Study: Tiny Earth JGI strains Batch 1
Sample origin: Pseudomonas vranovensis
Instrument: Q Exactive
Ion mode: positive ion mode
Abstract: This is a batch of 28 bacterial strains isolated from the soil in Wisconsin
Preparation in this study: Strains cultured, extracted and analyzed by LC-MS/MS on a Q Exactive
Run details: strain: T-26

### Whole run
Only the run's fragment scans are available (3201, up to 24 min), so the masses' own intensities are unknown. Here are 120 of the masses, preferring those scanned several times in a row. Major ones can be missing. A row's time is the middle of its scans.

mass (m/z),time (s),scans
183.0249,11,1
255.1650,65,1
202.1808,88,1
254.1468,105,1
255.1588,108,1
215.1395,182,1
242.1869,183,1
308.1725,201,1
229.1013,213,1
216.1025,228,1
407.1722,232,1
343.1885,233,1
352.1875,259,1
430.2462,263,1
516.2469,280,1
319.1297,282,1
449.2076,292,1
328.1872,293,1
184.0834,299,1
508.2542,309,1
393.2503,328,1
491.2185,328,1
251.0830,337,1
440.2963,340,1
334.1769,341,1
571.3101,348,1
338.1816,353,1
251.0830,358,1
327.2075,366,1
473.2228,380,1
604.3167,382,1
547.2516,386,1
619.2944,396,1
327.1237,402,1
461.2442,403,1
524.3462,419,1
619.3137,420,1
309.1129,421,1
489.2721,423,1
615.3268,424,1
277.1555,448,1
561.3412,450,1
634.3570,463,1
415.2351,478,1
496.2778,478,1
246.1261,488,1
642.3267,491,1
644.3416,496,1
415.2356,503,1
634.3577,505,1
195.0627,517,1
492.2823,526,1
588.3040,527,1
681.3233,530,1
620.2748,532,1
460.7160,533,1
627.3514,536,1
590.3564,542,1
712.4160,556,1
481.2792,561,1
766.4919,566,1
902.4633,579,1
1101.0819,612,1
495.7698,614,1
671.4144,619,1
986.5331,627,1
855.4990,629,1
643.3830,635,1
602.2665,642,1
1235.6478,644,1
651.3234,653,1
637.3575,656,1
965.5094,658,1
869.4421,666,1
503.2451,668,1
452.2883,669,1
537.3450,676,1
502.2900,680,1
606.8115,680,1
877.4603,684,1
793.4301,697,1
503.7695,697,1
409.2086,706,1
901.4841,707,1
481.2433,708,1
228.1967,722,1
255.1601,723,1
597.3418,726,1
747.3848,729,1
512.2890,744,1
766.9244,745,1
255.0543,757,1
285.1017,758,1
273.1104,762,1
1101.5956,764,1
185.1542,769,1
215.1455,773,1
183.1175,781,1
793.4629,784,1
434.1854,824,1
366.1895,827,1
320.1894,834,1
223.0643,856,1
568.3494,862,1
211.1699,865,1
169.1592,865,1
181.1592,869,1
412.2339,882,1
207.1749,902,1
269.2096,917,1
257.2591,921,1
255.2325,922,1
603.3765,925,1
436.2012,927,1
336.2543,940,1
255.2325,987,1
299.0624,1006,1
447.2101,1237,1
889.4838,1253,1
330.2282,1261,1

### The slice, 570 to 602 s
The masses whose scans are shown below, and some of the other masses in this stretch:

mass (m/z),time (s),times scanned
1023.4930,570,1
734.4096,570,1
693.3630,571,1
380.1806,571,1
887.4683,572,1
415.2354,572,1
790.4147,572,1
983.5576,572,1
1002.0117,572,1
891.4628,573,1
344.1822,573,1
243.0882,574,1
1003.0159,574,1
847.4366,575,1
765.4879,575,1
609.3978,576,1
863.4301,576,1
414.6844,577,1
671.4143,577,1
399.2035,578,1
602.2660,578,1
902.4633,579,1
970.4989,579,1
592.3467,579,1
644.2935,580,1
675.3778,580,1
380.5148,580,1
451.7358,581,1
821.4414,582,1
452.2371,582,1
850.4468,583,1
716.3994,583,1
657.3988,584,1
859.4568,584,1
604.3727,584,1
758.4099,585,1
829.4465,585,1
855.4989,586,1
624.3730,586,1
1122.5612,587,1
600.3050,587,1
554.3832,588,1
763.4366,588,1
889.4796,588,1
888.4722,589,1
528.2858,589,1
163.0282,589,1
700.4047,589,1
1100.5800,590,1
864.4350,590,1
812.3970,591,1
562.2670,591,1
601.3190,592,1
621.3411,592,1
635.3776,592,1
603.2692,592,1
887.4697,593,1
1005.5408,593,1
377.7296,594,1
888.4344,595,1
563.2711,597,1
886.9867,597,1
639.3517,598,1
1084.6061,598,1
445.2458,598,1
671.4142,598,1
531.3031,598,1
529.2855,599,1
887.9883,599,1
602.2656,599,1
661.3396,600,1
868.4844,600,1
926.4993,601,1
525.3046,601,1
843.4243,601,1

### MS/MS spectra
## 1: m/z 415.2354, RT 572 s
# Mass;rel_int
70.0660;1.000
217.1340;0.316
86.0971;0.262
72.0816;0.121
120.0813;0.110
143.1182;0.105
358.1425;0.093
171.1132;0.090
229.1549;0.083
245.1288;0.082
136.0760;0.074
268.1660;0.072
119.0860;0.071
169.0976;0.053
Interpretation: C22H31N4O4+; most likely C22H30N4O4 as [M+H]+. No structure assigned. Confidence 0.95. Likely class: Carboxylic acids and derivatives.
Annotated peaks: 268.1660 = C13H22N3O3+ | 245.1288 = C14H17N2O2+ | 229.1549 = C11H21N2O3+ | 217.1340 = C13H17N2O+ | 171.1132 = C8H15N2O2+ | 169.0976 = C8H13N2O2+ | 143.1182 = C7H15N2O+ | 136.0760 = C8H10NO+ | 120.0813 = C8H10N+ | 119.0860 = C9H11+ | 86.0971 = C5H12N+ | 72.0816 = C4H10N+ | 70.0660 = C4H8N+
Structure candidates for C22H30N4O4 [M+H]+, most likely first: CC1NC(=O)C(C(C)C)NC(=O)C(Cc2ccccc2)NC(=O)C2CCCN2C1=O (in silico) (6%) | CC1NC(=O)C2CCCN2C(=O)C(Cc2ccccc2)NC(=O)C(C(C)C)NC1=O (in silico) (6%) | not listed (88%)

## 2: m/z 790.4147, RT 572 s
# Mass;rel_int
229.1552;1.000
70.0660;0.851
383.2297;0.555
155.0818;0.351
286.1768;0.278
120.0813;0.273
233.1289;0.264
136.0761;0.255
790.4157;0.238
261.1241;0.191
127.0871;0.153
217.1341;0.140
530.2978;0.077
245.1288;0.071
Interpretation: [M+H]+ of C41H55N7O9; probably CCC(C)C(NC(=O)C1CCCN1C(=O)CNC(=O)C1CCCN1C(=O)C(Cc1ccccc1)NC(=O)C1CCCN1C(=O)C(N)Cc1ccc(O)cc1)C(=O)O or a near isomer. Confidence 0.72.
Annotated peaks: 790.4157 = C41H56N7O9+ (precursor) | 530.2978 = C27H40N5O6+ | 286.1768 = C13H24N3O4+ | 261.1241 = C14H17N2O3+ | 245.1288 = C14H17N2O2+ | 233.1289 = C13H17N2O2+ | 229.1552 = C11H21N2O3+ | 217.1341 = C13H17N2O+ | 155.0818 = C7H11N2O2+ | 136.0761 = C8H10NO+ | 127.0871 = C6H11N2O+ | 120.0813 = C8H10N+ | 70.0660 = C4H8N+

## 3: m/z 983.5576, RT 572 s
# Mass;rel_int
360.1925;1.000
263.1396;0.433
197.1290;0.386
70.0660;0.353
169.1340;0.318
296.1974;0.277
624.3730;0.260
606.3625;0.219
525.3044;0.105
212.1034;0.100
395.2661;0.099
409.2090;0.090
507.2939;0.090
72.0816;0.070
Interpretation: C48H75N10O12+; most likely C48H74N10O12 as [M+H]+. No structure assigned. Confidence 0.81.
Annotated peaks: 360.1925 = C19H26N3O4+ | 296.1974 = C15H26N3O3+ | 263.1396 = C14H19N2O3+ | 212.1034 = C9H14N3O3+ | 197.1290 = C10H17N2O2+ | 169.1340 = C9H17N2O+ | 72.0816 = C4H10N+ | 70.0660 = C4H8N+

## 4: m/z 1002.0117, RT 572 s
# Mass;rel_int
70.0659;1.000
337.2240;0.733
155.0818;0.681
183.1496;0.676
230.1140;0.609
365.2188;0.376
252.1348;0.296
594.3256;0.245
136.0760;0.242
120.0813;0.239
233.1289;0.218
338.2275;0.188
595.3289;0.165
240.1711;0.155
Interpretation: Low-mass fragments fit 155.0818 C7H11N2O2+, 136.0760 C8H10NO+, 120.0813 C8H10N+. Often a marker: 136.0760 (tyrosine immonium), 120.0813 (phenylalanine immonium); isomers are possible. No confident formula. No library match.

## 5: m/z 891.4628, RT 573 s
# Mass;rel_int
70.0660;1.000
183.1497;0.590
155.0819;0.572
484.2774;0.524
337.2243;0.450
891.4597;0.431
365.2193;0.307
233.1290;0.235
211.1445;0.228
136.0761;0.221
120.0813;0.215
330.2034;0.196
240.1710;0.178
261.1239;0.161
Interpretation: C45H63N8O11+; most likely C45H62N8O11 as [M+H]+. No structure assigned. Confidence 0.84.
Annotated peaks: 891.4597 = C45H63N8O11+ (precursor) | 337.2243 = C17H29N4O3+ | 330.2034 = C15H28N3O5+ | 261.1239 = C14H17N2O3+ | 240.1710 = C12H22N3O2+ | 233.1290 = C13H17N2O2+ | 211.1445 = C11H19N2O2+ | 183.1497 = C10H19N2O+ | 155.0819 = C7H11N2O2+ | 136.0761 = C8H10NO+ | 120.0813 = C8H10N+ | 70.0660 = C4H8N+
Structure candidates for C45H62N8O11 [M+H]+, most likely first: CCC(C)C(NC(=O)C1CCCN1C(=O)CNC(=O)C1CCCN1C(=O)C(Cc1ccccc1)NC(=O)C1CCCN1C(=O)C(N)Cc1ccc(O)cc1)C(=O)NC(C(=O)O)C(C)O (in silico) (13%) | not listed (87%)

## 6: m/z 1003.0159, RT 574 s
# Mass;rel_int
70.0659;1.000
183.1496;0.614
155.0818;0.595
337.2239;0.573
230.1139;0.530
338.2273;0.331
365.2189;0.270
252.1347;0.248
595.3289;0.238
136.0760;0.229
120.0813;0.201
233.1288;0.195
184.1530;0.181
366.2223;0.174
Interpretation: Low-mass fragments fit 155.0818 C7H11N2O2+, 136.0760 C8H10NO+, 120.0813 C8H10N+. Often a marker: 136.0760 (tyrosine immonium), 120.0813 (phenylalanine immonium); isomers are possible. No confident formula. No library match.

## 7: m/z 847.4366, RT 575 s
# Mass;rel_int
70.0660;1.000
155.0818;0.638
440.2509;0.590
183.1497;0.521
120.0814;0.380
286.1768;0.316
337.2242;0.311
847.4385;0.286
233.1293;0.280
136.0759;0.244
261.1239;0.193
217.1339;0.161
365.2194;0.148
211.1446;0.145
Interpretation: C43H59N8O10+; most likely C43H58N8O10 as [M+H]+. No structure assigned. Confidence 0.95. Likely class: Polypeptides.
Annotated peaks: 847.4385 = C43H59N8O10+ (precursor) | 286.1768 = C13H24N3O4+ | 261.1239 = C14H17N2O3+ | 233.1293 = C13H17N2O2+ | 217.1339 = C13H17N2O+ | 211.1446 = C11H19N2O2+ | 183.1497 = C10H19N2O+ | 155.0818 = C7H11N2O2+ | 136.0759 = C8H10NO+ | 120.0814 = C8H10N+ | 70.0660 = C4H8N+

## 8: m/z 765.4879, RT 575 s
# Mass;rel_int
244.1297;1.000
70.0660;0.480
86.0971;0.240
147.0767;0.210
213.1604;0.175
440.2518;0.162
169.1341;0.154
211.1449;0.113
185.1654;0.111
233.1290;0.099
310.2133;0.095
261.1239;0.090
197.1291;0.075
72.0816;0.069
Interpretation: C37H65N8O9+; most likely C37H64N8O9 as [M+H]+. No structure assigned. Confidence 0.75.
Annotated peaks: 440.2518 = C20H34N5O6+ | 310.2133 = C16H28N3O3+ | 261.1239 = C14H17N2O3+ | 244.1297 = C10H18N3O4+ | 233.1290 = C13H17N2O2+ | 213.1604 = C11H21N2O2+ | 211.1449 = C11H19N2O2+ | 197.1291 = C10H17N2O2+ | 185.1654 = C10H21N2O+ | 169.1341 = C9H17N2O+ | 147.0767 = C5H11N2O3+ | 86.0971 = C5H12N+ | 72.0816 = C4H10N+ | 70.0660 = C4H8N+

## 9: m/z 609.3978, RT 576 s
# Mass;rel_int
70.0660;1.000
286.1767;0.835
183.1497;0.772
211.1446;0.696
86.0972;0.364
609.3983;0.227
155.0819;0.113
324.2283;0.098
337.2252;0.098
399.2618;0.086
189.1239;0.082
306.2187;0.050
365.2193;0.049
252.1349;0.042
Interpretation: C30H53N6O7+; most likely C30H52N6O7 as [M+H]+. No structure assigned. Confidence 0.96.
Annotated peaks: 609.3983 = C30H53N6O7+ (precursor) | 399.2618 = C19H35N4O5+ | 365.2193 = C18H29N4O4+ | 337.2252 = C17H29N4O3+ | 306.2187 = C17H28N3O2+ | 286.1767 = C13H24N3O4+ | 252.1349 = C12H18N3O3+ | 211.1446 = C11H19N2O2+ | 189.1239 = C8H17N2O3+ | 183.1497 = C10H19N2O+ | 155.0819 = C7H11N2O2+ | 86.0972 = C5H12N+ | 70.0660 = C4H8N+

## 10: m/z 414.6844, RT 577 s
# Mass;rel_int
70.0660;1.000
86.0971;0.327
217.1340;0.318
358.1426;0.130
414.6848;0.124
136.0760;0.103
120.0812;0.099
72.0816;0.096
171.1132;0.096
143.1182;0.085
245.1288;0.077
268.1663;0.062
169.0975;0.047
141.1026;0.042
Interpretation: Low-mass fragments fit 171.1132 C8H15N2O2+, 143.1182 C7H15N2O+, 136.0760 C8H10NO+, 120.0812 C8H10N+, 86.0971 C5H12N+. Often a marker: 86.0971 (leucine or isoleucine immonium); isomers are possible. No confident formula. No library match.

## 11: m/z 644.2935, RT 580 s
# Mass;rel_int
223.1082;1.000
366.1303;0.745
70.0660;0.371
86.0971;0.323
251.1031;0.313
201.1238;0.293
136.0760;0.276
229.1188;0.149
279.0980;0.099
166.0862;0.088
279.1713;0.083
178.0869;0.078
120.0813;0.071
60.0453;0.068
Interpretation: C31H42N5O10+; most likely C31H41N5O10 as [M+H]+. No structure assigned. Confidence 0.99.
Annotated peaks: 366.1303 = C16H20N3O7+ | 279.1713 = C15H23N2O3+ | 279.0980 = C13H15N2O5+ | 251.1031 = C12H15N2O4+ | 229.1188 = C10H17N2O4+ | 223.1082 = C11H15N2O3+ | 201.1238 = C9H17N2O3+ | 178.0869 = C10H12NO2+ | 166.0862 = C9H12NO2+ | 136.0760 = C8H10NO+ | 120.0813 = C8H10N+ | 86.0971 = C5H12N+ | 70.0660 = C4H8N+ | 60.0453 = C2H6NO+

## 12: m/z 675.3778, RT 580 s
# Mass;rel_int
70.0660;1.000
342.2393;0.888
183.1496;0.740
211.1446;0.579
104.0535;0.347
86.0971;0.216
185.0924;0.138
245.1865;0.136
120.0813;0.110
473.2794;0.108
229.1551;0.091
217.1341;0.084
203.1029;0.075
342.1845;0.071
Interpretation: Ion formula probably C30H55N6O9S+. Confidence 0.65.
Annotated peaks: 473.2794 = C21H45O9S+ | 342.2393 = C17H32N3O4+ | 245.1865 = C12H25N2O3+ | 229.1551 = C11H21N2O3+ | 217.1341 = C13H17N2O+ | 211.1446 = C11H19N2O2+ | 203.1029 = C8H15N2O4+ | 185.0924 = C8H13N2O3+ | 183.1496 = C10H19N2O+ | 120.0813 = C8H10N+ | 104.0535 = C4H10NS+ | 86.0971 = C5H12N+ | 70.0660 = C4H8N+

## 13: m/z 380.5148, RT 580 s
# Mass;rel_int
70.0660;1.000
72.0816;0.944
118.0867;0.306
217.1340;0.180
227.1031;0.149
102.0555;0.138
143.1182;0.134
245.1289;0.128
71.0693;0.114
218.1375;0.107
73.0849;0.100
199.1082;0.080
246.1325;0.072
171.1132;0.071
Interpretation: Low-mass fragments fit 171.1132 C8H15N2O2+, 143.1182 C7H15N2O+, 118.0867 C5H12NO2+, 102.0555 C4H8NO2+. No confident formula. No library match.

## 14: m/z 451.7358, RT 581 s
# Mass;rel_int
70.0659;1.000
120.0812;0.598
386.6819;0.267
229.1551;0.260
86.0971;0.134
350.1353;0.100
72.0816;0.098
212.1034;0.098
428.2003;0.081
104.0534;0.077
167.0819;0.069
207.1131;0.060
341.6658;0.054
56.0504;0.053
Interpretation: Low-mass fragments fit 167.0819 C8H11N2O2+, 120.0812 C8H10N+, 86.0971 C5H12N+. Often a marker: 120.0812 (phenylalanine immonium); isomers are possible. No confident formula. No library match.

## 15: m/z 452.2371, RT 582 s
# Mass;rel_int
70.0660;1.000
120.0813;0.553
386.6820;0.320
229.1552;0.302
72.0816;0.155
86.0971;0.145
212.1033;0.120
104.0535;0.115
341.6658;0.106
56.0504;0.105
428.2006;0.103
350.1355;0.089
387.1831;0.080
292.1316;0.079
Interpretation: Low-mass fragments fit 120.0813 C8H10N+, 86.0971 C5H12N+. Often a marker: 120.0813 (phenylalanine immonium); isomers are possible. No confident formula. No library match.

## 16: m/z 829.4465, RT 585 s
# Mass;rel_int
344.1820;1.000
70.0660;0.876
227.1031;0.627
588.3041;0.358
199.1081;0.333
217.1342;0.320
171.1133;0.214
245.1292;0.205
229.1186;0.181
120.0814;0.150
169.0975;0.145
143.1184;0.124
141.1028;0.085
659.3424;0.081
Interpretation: Ion formula probably C40H61N8O11+. Confidence 0.53.
Annotated peaks: 659.3424 = C32H47N6O9+ | 588.3041 = C29H42N5O8+ | 344.1820 = C15H26N3O6+ | 245.1292 = C14H17N2O2+ | 229.1186 = C10H17N2O4+ | 227.1031 = C10H15N2O4+ | 217.1342 = C13H17N2O+ | 199.1081 = C9H15N2O3+ | 171.1133 = C8H15N2O2+ | 169.0975 = C8H13N2O2+ | 143.1184 = C7H15N2O+ | 141.1028 = C7H13N2O+ | 120.0814 = C8H10N+ | 70.0660 = C4H8N+

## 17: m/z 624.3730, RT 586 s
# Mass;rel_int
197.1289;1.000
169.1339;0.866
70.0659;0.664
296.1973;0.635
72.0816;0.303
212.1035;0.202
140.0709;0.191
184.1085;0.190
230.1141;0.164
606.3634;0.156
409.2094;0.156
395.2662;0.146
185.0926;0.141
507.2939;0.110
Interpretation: C29H50N7O8+; most likely C29H49N7O8 as [M+H]+. No structure assigned. Confidence 0.96.
Annotated peaks: 606.3634 = C29H48N7O7+ loss of H2O | 507.2939 = C24H39N6O6+ | 409.2094 = C19H29N4O6+ | 296.1973 = C15H26N3O3+ | 230.1141 = C9H16N3O4+ | 212.1035 = C9H14N3O3+ | 197.1289 = C10H17N2O2+ | 185.0926 = C8H13N2O3+ | 184.1085 = C8H14N3O2+ | 169.1339 = C9H17N2O+ | 140.0709 = C7H10NO2+ | 72.0816 = C4H10N+ | 70.0659 = C4H8N+
Structure candidates for C29H49N7O8 [M+H]+, most likely first: CC(C)C1NC(=O)C(C(C)C)NC(=O)C(C(C)C)NC(=O)C2CCCN2C(=O)C(C(C)O)NC(=O)C(CCC(N)=O)NC1=O (in silico) (13%) | not listed (87%)

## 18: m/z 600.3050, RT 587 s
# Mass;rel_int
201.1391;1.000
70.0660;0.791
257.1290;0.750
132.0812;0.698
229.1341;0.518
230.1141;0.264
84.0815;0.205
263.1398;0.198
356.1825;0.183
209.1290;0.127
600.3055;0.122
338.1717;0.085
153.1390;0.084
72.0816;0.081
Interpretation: C30H42N5O8+; most likely C30H41N5O8 as [M+H]+. No structure assigned. Confidence 0.75.
Annotated peaks: 600.3055 = C30H42N5O8+ (precursor) | 356.1825 = C16H26N3O6+ | 338.1717 = C16H24N3O5+ | 263.1398 = C14H19N2O3+ | 257.1290 = C15H17N2O2+ | 230.1141 = C9H16N3O4+ | 229.1341 = C14H17N2O+ | 209.1290 = C11H17N2O2+ | 201.1391 = C13H17N2+ | 153.1390 = C9H17N2+ | 132.0812 = C9H10N+ | 84.0815 = C5H10N+ | 72.0816 = C4H10N+ | 70.0660 = C4H8N+

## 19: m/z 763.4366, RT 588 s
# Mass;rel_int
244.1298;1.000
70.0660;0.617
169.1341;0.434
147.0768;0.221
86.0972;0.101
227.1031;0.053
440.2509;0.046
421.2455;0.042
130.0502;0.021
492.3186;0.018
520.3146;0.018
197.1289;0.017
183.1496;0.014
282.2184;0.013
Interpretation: C36H59N8O10+; most likely C36H58N8O10 as [M+H]+. No structure assigned. Confidence 0.99.
Annotated peaks: 244.1298 = C10H18N3O4+ | 227.1031 = C10H15N2O4+ | 169.1341 = C9H17N2O+ | 147.0768 = C5H11N2O3+ | 86.0972 = C5H12N+ | 70.0660 = C4H8N+

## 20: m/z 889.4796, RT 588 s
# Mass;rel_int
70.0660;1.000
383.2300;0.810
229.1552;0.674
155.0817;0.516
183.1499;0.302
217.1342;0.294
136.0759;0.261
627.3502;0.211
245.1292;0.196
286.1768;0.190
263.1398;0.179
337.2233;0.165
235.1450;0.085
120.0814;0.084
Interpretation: Ion formula probably C41H65N10O12+. The call may need more than this one scan. Confidence 0.59.
Annotated peaks: 337.2233 = C16H33O7+ | 286.1768 = C13H24N3O4+ | 263.1398 = C14H19N2O3+ | 245.1292 = C14H17N2O2+ | 235.1450 = C13H19N2O2+ | 229.1552 = C11H21N2O3+ | 217.1342 = C13H17N2O+ | 183.1499 = C10H19N2O+ | 155.0817 = C7H11N2O2+ | 136.0759 = C8H10NO+ | 120.0814 = C8H10N+ | 70.0660 = C4H8N+

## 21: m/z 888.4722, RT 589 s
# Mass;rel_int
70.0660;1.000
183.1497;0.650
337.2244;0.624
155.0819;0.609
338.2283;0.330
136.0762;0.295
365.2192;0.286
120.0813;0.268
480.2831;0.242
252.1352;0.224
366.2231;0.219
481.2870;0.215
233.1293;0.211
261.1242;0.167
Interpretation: C46H63N8O10+; most likely C46H62N8O10 as [M+H]+. No structure assigned. What was isolated is the M+1 isotope of that ion. Confidence 0.78.

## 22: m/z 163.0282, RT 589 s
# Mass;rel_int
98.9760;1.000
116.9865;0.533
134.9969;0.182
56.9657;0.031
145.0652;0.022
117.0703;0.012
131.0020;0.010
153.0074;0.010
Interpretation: Reads as inorganic or metal-containing ion. Confidence 0.80.

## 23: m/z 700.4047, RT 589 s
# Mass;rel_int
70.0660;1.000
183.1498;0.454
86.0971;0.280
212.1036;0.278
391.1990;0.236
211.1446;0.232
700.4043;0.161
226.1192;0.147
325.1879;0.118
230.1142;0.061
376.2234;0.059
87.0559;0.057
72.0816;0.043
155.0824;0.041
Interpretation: C35H54N7O8+; most likely C35H53N7O8 as [M+H]+. No structure assigned. Confidence 0.72.
Annotated peaks: 700.4043 = C35H54N7O8+ (precursor) | 391.1990 = C19H27N4O5+ | 325.1879 = C15H25N4O4+ | 230.1142 = C9H16N3O4+ | 226.1192 = C10H16N3O3+ | 212.1036 = C9H14N3O3+ | 211.1446 = C11H19N2O2+ | 183.1498 = C10H19N2O+ | 155.0824 = C7H11N2O2+ | 87.0559 = C3H7N2O+ | 86.0971 = C5H12N+ | 72.0816 = C4H10N+ | 70.0660 = C4H8N+

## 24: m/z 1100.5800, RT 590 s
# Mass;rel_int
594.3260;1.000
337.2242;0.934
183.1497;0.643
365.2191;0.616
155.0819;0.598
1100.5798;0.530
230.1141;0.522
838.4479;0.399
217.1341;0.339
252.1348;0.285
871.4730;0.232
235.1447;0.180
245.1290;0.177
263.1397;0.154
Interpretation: Ion formula C55H78N11O13+; adduct and structure open. Confidence 0.98.
Annotated peaks: 1100.5798 = C55H78N11O13+ (precursor) | 263.1397 = C14H19N2O3+ | 252.1348 = C12H18N3O3+ | 245.1290 = C14H17N2O2+ | 235.1447 = C13H19N2O2+ | 230.1141 = C9H16N3O4+ | 217.1341 = C13H17N2O+ | 183.1497 = C10H19N2O+ | 155.0819 = C7H11N2O2+

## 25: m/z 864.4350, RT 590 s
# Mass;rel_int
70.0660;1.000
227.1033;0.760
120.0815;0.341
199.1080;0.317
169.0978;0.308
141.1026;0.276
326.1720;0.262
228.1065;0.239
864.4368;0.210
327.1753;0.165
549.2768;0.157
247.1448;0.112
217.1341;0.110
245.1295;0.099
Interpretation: Low-mass fragments fit 169.0978 C8H13N2O2+, 141.1026 C7H13N2O+, 120.0815 C8H10N+. Often a marker: 120.0815 (phenylalanine immonium); isomers are possible. No confident formula. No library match.

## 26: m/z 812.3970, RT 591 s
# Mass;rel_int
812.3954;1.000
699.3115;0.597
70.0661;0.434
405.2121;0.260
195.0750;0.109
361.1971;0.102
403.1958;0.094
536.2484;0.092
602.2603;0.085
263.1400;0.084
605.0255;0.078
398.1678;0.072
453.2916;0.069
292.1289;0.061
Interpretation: Ion formula C41H55N7NaO9+; adduct and structure open. This scan alone may not settle the call. Confidence 0.91.
Annotated peaks: 812.3954 = C41H55N7NaO9+ (precursor) | 453.2916 = C31H37N2O+ | 292.1289 = C13H15N7Na+ | 263.1400 = C14H19N2O3+ | 195.0750 = C7H12N2NaO3+ | 70.0661 = C4H8N+

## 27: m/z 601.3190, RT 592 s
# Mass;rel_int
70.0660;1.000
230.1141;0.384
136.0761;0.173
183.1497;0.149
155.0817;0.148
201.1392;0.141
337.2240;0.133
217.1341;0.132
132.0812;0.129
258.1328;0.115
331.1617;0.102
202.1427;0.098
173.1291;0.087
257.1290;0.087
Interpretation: Low-mass fragments fit 173.1291 C8H17N2O2+, 155.0817 C7H11N2O2+, 136.0761 C8H10NO+, 132.0812 C9H10N+. Often a marker: 136.0761 (tyrosine immonium); isomers are possible. No confident formula. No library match.

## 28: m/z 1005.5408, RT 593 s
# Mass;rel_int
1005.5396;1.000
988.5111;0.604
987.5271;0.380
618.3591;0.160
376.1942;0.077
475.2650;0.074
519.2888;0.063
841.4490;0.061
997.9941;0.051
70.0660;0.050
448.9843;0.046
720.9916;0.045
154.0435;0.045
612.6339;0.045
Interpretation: Ion formula probably C48H74N10NaO12+. This ion alone may not settle the call.

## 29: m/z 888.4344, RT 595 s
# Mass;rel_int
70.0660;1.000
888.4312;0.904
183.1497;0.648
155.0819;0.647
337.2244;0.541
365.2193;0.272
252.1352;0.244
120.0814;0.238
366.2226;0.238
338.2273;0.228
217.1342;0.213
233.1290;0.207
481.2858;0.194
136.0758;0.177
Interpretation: Low-mass fragments fit 155.0819 C7H11N2O2+, 136.0758 C8H10NO+, 120.0814 C8H10N+. Often a marker: 136.0758 (tyrosine immonium), 120.0814 (phenylalanine immonium); isomers are possible. No confident formula. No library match.

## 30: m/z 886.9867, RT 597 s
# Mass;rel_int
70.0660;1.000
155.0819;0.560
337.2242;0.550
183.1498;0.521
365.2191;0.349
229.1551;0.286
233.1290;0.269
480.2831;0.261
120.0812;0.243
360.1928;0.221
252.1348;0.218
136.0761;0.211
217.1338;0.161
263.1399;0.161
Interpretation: Low-mass fragments fit 155.0819 C7H11N2O2+, 136.0761 C8H10NO+, 120.0812 C8H10N+. Often a marker: 136.0761 (tyrosine immonium), 120.0812 (phenylalanine immonium); isomers are possible. No confident formula. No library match.

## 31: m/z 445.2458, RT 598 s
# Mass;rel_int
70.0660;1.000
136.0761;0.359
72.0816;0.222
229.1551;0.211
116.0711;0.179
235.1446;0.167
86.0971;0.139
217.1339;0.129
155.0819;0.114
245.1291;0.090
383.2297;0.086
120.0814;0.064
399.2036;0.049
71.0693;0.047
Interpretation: Ion formula probably C23H33N4O5+. Possibly formed in the source. Confidence 0.86.
Annotated peaks: 399.2036 = C21H27N4O4+ loss of C2H6O | 245.1291 = C14H17N2O2+ | 235.1446 = C13H19N2O2+ | 229.1551 = C11H21N2O3+ | 217.1339 = C13H17N2O+ | 155.0819 = C7H11N2O2+ | 136.0761 = C8H10NO+ | 120.0814 = C8H10N+ | 116.0711 = C5H10NO2+ | 86.0971 = C5H12N+ | 72.0816 = C4H10N+ | 70.0660 = C4H8N+

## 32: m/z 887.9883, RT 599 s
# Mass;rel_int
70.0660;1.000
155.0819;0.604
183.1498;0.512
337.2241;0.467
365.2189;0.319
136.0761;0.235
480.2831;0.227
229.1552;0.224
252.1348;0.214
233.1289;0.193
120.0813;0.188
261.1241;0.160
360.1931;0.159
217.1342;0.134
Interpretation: Low-mass fragments fit 155.0819 C7H11N2O2+, 136.0761 C8H10NO+, 120.0813 C8H10N+. Often a marker: 136.0761 (tyrosine immonium), 120.0813 (phenylalanine immonium); isomers are possible. No confident formula. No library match.

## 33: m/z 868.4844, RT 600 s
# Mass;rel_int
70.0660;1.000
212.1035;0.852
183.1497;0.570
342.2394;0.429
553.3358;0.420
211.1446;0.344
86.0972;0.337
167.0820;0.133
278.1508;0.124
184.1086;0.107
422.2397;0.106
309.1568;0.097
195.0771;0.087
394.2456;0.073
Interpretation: Low-mass fragments fit 167.0820 C8H11N2O2+, 86.0972 C5H12N+. Often a marker: 86.0972 (leucine or isoleucine immonium); isomers are possible. No confident formula. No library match.

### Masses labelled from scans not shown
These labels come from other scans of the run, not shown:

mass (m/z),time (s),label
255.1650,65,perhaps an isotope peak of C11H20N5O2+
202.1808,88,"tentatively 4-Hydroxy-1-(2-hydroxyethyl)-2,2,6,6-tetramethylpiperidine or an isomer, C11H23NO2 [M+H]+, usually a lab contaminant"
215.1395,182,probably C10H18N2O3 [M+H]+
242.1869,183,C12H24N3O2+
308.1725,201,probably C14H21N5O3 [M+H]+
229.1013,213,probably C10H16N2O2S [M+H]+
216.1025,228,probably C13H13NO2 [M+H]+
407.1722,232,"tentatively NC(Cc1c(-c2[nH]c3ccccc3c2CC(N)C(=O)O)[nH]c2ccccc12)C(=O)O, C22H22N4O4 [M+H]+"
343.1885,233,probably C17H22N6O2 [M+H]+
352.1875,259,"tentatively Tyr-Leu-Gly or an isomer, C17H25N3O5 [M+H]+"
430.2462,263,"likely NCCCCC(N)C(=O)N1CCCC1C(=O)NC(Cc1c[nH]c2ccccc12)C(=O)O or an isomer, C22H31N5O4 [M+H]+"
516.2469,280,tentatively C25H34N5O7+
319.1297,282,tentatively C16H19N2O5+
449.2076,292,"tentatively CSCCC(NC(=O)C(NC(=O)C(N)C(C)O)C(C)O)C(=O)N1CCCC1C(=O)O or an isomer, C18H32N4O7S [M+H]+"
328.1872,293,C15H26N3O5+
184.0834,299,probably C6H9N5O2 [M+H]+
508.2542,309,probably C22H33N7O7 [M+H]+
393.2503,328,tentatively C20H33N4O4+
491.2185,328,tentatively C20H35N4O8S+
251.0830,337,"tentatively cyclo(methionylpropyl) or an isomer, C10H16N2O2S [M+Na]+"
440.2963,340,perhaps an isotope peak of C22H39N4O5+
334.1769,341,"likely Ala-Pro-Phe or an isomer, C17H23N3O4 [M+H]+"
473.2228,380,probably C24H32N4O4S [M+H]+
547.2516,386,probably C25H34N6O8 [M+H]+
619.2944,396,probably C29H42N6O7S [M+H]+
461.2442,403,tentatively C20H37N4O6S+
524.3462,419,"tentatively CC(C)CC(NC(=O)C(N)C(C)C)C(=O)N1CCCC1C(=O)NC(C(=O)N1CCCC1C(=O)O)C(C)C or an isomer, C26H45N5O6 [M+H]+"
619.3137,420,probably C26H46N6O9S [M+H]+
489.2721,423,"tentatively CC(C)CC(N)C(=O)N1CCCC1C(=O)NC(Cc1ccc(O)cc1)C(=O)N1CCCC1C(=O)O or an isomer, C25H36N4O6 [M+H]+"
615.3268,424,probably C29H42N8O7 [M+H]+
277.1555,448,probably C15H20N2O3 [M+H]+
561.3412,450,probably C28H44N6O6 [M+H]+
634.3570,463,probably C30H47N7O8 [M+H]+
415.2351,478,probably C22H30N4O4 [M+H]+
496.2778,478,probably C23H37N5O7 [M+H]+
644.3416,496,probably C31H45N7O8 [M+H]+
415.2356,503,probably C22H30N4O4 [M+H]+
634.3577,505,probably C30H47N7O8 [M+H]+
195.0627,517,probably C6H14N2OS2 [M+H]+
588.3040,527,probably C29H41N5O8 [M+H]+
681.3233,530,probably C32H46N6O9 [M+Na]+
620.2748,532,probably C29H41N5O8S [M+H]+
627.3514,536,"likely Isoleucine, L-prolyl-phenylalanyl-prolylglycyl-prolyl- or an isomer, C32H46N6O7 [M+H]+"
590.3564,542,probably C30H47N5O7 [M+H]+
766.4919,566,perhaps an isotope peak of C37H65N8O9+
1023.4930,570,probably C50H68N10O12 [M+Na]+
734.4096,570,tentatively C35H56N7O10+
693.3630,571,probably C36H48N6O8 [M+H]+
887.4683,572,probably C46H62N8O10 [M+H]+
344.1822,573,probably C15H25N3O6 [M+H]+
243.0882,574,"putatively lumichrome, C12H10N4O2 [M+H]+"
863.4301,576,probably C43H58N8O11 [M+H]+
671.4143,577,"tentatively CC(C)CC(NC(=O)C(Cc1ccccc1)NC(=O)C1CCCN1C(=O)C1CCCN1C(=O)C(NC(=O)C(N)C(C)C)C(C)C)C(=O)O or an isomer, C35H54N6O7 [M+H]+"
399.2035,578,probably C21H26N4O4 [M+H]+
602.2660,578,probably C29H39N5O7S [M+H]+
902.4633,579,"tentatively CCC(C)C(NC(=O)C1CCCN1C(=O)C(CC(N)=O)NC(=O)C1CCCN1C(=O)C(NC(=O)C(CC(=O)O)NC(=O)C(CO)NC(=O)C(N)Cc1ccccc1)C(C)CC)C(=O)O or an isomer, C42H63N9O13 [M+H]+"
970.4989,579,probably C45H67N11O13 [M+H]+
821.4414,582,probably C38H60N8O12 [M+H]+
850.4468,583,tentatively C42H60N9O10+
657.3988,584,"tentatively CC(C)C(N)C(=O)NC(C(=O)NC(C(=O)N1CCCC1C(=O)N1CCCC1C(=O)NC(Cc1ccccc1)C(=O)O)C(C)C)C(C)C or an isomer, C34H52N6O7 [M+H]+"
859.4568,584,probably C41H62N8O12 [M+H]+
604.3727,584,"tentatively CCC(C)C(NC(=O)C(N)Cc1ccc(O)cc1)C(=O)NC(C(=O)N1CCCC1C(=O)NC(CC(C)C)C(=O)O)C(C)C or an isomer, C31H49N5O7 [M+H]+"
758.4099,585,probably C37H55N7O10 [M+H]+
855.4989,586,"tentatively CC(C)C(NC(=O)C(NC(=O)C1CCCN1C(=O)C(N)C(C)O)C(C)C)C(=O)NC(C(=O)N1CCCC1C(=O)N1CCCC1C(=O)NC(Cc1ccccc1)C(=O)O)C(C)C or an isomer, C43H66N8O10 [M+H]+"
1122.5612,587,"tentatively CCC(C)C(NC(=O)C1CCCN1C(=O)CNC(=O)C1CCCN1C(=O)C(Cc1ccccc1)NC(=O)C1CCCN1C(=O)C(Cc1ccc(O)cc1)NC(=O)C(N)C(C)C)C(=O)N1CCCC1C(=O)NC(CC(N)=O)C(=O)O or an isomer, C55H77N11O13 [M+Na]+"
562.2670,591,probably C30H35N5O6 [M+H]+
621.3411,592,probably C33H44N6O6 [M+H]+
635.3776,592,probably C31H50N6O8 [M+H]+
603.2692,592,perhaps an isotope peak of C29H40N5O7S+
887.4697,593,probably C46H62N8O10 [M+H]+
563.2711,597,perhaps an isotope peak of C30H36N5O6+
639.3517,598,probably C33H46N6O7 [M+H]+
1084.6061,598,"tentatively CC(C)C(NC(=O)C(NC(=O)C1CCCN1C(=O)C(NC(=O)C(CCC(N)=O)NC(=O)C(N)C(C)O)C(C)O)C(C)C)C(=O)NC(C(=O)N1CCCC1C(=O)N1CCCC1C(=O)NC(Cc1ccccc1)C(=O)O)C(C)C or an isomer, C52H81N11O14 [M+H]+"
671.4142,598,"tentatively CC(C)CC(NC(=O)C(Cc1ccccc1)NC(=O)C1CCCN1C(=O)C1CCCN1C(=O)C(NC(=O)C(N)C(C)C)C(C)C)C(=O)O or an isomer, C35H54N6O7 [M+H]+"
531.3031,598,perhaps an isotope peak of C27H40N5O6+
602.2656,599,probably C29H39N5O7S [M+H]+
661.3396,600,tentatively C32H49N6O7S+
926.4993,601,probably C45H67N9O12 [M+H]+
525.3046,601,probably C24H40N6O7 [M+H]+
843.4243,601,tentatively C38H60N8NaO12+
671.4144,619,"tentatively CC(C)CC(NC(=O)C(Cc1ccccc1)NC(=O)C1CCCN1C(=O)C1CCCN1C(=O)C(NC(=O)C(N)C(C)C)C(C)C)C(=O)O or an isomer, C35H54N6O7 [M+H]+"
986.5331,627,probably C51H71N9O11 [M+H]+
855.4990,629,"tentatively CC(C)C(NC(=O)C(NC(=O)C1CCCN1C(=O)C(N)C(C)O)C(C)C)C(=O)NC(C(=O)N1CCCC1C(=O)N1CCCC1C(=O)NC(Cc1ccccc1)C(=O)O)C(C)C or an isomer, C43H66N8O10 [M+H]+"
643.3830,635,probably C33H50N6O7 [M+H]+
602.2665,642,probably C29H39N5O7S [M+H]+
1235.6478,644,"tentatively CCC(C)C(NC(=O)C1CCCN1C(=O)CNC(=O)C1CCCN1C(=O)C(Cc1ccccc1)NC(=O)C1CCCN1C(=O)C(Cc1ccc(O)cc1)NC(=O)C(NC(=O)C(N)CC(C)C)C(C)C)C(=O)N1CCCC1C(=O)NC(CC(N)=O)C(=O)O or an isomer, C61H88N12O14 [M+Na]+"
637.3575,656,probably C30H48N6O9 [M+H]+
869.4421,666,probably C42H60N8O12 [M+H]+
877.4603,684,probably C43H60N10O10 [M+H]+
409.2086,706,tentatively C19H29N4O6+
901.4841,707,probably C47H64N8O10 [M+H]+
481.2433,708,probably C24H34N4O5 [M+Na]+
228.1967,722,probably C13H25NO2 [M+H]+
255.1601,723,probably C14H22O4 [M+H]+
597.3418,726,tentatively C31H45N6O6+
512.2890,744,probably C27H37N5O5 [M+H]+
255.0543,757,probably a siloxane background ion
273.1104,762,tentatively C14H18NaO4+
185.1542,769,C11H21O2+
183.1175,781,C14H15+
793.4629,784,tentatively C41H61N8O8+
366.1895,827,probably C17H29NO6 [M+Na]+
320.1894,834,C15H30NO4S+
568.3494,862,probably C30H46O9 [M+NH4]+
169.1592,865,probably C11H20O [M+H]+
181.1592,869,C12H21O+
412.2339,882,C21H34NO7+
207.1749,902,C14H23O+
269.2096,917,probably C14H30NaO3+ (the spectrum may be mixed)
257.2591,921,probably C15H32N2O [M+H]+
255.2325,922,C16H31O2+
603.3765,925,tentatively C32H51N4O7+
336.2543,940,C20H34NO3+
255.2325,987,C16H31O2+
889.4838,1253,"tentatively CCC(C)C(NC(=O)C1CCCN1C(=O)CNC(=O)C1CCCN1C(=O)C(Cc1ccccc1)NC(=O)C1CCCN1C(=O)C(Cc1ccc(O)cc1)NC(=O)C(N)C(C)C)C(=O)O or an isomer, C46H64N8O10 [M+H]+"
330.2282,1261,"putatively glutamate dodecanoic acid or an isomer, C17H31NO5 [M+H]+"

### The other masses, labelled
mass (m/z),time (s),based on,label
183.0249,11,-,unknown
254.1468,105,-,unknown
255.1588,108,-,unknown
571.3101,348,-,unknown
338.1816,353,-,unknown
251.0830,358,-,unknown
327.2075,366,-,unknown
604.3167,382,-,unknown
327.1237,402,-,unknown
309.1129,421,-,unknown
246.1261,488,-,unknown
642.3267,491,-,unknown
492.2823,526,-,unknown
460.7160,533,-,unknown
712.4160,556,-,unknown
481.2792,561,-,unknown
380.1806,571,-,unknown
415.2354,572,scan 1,probably C22H30N4O4 [M+H]+
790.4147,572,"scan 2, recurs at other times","likely CCC(C)C(NC(=O)C1CCCN1C(=O)CNC(=O)C1CCCN1C(=O)C(Cc1ccccc1)NC(=O)C1CCCN1C(=O)C(N)Cc1ccc(O)cc1)C(=O)O or an isomer, C41H55N7O9 [M+H]+ (perhaps background, or a peak's tail)"
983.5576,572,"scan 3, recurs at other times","probably C48H74N10O12 [M+H]+ (perhaps background, or a peak's tail)"
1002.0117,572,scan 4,unknown
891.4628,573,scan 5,probably C45H62N8O11 [M+H]+
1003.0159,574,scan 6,unknown
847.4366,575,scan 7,probably C43H58N8O10 [M+H]+
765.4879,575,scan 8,probably C37H64N8O9 [M+H]+
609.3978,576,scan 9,probably C30H52N6O7 [M+H]+
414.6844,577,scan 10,unknown
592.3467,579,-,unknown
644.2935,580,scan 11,probably C31H41N5O10 [M+H]+
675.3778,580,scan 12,tentatively C30H55N6O9S+
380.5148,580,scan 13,unknown
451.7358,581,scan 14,unknown
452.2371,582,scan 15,unknown
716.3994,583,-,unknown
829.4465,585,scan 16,tentatively C40H61N8O11+
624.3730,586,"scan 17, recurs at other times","probably C29H49N7O8 [M+H]+ (perhaps background, or a peak's tail)"
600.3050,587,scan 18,probably C30H41N5O8 [M+H]+
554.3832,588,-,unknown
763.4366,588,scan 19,probably C36H58N8O10 [M+H]+
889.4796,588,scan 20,tentatively C41H65N10O12+
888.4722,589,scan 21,perhaps an isotope peak of C46H63N8O10+
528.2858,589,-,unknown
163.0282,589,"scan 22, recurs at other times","probably an inorganic or metal-containing ion (perhaps background, or a peak's tail)"
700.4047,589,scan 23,probably C35H53N7O8 [M+H]+
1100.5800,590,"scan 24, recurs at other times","C55H78N11O13+ (perhaps background, or a peak's tail)"
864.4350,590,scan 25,unknown
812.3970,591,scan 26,probably C41H55N7NaO9+
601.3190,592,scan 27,unknown
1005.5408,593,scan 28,tentatively C48H74N10NaO12+
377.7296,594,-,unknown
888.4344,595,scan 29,unknown
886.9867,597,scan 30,unknown
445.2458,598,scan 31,tentatively C23H33N4O5+
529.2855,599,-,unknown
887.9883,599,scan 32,unknown
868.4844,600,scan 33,unknown
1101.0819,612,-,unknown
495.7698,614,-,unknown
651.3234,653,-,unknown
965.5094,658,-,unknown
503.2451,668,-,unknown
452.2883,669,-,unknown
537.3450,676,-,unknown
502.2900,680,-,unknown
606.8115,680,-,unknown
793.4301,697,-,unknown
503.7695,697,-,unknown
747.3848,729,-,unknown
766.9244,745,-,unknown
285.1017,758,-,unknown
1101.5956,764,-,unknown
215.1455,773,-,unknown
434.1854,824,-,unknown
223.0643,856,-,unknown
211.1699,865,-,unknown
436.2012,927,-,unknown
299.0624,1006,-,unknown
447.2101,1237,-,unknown